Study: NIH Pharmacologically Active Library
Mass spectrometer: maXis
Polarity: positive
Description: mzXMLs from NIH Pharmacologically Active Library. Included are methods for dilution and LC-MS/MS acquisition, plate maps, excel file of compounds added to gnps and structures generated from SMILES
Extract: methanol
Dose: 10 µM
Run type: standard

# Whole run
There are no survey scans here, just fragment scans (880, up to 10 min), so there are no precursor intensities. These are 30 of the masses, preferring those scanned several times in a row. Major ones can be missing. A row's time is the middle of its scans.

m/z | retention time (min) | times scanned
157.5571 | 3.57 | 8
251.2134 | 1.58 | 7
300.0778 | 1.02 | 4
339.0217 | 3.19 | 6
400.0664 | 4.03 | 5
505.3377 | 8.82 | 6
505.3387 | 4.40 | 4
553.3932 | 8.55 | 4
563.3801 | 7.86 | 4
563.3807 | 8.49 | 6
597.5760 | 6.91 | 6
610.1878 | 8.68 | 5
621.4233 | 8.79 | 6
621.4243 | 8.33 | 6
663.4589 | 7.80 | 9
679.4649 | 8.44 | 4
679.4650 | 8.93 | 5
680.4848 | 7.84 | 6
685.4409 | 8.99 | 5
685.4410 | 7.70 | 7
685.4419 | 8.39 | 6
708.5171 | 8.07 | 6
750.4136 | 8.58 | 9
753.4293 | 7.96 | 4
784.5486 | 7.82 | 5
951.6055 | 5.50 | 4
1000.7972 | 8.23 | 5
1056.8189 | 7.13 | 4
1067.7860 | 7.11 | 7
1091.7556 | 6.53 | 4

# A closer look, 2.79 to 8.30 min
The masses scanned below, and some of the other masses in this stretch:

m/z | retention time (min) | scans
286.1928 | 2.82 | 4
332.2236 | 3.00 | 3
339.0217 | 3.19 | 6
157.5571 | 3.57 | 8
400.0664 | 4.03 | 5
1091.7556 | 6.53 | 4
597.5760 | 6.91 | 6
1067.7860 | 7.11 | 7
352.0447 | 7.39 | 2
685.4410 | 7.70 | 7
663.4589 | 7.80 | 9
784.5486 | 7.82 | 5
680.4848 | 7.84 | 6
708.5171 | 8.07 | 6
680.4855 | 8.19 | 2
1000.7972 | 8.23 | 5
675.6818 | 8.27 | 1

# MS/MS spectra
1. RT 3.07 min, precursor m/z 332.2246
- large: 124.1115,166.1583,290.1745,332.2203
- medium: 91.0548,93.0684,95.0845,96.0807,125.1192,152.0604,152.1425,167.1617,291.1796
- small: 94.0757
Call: Ion C20H30NO3+, likely [M]+ of C20H30NO3; structure open. Estimated probability 0.94. Likely class: Tropane alkaloids.

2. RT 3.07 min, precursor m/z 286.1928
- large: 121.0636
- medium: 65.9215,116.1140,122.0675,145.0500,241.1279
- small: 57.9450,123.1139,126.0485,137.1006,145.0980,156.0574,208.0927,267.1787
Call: Best structure, with high confidence: Mepyramine, COc1ccc(CN(CCN(C)C)c2ccccn2)cc1 (C17H23N3O, [M+H]+). Estimated probability 0.95. Likely class: Phenol ethers.
Possible structures for C17H23N3O [M+H]+ (probability): Mepyramine, COc1ccc(CN(CCN(C)C)c2ccccn2)cc1: 0.95 | other: 0.05

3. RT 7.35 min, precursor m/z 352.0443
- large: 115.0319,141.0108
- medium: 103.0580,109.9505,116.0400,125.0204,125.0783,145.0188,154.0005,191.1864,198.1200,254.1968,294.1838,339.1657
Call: Meloxicam, Cc1cnc(NC(=O)C2=C(O)c3ccccc3S(=O)(=O)N2C)s1 or a close isomer (C14H13N3O4S2, [M+H]+). Estimated probability 1.00. Likely class: Benzothiazines.
Possible structures for C14H13N3O4S2 [M+H]+ (probability): Meloxicam, Cc1cnc(NC(=O)C2=C(O)c3ccccc3S(=O)(=O)N2C)s1: 0.58 | other: 0.42

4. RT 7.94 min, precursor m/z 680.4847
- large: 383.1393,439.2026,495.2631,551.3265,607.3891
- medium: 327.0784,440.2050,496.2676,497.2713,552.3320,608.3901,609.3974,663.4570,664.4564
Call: Ion formula C42H67NO4P+; adduct and structure open. Estimated probability 0.94. Likely class: Organic phosphoric acids and derivatives.

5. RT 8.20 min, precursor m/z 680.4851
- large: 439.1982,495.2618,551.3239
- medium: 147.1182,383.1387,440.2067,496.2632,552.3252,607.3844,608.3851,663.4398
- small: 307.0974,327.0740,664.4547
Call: Ion formula C42H67NO4P+; adduct and structure open. Estimated probability 0.94. Likely class: Organic phosphoric acids and derivatives.

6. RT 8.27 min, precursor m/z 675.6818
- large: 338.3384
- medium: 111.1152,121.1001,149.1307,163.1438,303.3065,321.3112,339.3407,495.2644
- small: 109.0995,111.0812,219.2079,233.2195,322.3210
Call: Ion formula C44H87N2O2+; adduct and structure open. Estimated probability 0.97.

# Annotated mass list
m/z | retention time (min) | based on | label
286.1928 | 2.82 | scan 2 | Mepyramine, C17H23N3O [M+H]+
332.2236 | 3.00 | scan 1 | probably C20H30NO3 [M]+
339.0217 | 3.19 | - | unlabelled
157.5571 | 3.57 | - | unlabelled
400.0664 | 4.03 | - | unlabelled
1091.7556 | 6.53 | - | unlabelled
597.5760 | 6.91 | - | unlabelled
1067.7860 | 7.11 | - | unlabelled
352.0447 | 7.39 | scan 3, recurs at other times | Meloxicam or an isomer, C14H13N3O4S2 [M+H]+ (perhaps background, or a peak's tail)
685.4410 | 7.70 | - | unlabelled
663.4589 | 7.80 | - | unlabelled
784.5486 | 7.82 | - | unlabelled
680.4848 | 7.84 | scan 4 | C42H67NO4P+
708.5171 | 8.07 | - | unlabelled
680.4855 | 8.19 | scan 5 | C42H67NO4P+
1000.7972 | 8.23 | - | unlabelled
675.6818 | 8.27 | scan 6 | C44H87N2O2+